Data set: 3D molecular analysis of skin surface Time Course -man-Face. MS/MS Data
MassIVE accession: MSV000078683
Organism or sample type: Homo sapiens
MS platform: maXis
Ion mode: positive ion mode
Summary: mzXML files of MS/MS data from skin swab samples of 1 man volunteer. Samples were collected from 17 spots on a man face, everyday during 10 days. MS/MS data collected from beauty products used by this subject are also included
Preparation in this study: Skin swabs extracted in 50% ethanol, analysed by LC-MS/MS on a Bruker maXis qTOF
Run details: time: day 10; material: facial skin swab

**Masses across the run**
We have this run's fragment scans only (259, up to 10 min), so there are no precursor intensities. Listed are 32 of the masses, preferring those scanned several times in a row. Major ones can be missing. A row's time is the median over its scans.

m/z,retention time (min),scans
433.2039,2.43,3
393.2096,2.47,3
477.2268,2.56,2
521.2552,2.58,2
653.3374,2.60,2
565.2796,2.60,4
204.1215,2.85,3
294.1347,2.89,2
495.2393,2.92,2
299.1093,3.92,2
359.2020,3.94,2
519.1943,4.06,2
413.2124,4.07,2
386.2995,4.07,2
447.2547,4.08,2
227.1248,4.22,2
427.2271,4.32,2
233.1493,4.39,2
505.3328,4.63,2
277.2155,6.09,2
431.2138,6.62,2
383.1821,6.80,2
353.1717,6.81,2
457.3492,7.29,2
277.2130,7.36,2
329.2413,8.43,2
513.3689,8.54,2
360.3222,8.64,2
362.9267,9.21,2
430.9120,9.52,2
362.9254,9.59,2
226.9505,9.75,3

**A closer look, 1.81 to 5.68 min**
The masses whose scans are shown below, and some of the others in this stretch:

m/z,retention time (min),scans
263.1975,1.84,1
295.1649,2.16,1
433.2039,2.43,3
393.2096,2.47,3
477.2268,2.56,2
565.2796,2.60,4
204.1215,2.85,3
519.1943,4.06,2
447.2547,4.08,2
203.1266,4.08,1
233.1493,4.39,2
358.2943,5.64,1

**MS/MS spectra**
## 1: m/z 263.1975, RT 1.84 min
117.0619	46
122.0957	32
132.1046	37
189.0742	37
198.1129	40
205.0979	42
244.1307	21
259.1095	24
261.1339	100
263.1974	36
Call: Best ion formula, uncertain: C15H28NaO2+. This ion alone may not settle the call. Some main peaks are unassigned, so the spectrum may be mixed.

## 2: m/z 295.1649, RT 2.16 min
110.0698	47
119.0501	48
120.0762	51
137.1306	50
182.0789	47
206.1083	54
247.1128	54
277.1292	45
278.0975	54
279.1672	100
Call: Best ion formula, uncertain: C13H24N2NaO4+. The call may need more than this one scan.

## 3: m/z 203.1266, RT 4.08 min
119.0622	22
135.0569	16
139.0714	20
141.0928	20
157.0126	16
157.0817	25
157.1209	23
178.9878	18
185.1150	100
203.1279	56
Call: Best ion formula, uncertain: C10H19O4+. A better scan would help confirm this.

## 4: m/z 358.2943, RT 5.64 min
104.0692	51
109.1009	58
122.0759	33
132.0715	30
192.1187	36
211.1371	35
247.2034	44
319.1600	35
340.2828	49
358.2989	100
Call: Best ion formula, uncertain: C20H40NO4+. Some main peaks are unassigned, so the spectrum may be mixed.

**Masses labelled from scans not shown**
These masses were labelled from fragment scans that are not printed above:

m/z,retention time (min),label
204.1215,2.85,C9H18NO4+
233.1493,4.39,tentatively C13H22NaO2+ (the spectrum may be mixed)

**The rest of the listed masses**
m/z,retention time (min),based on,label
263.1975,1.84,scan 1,tentatively C15H28NaO2+ (the spectrum may be mixed)
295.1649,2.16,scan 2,tentatively C13H24N2NaO4+
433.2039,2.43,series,"probably a PEG-type polymer or detergent, one of a series 44.026 Da apart in neutral mass"
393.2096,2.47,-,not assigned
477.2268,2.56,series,"probably a PEG-type polymer or detergent, one of a series 44.026 Da apart in neutral mass"
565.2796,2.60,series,"probably a PEG-type polymer or detergent, one of a series 44.026 Da apart in neutral mass"
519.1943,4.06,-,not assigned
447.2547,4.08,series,"probably a PEG-type polymer or detergent, one of a series 44.026 Da apart in neutral mass"
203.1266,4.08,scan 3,tentatively C10H19O4+
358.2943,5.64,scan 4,tentatively C20H40NO4+ (the spectrum may be mixed)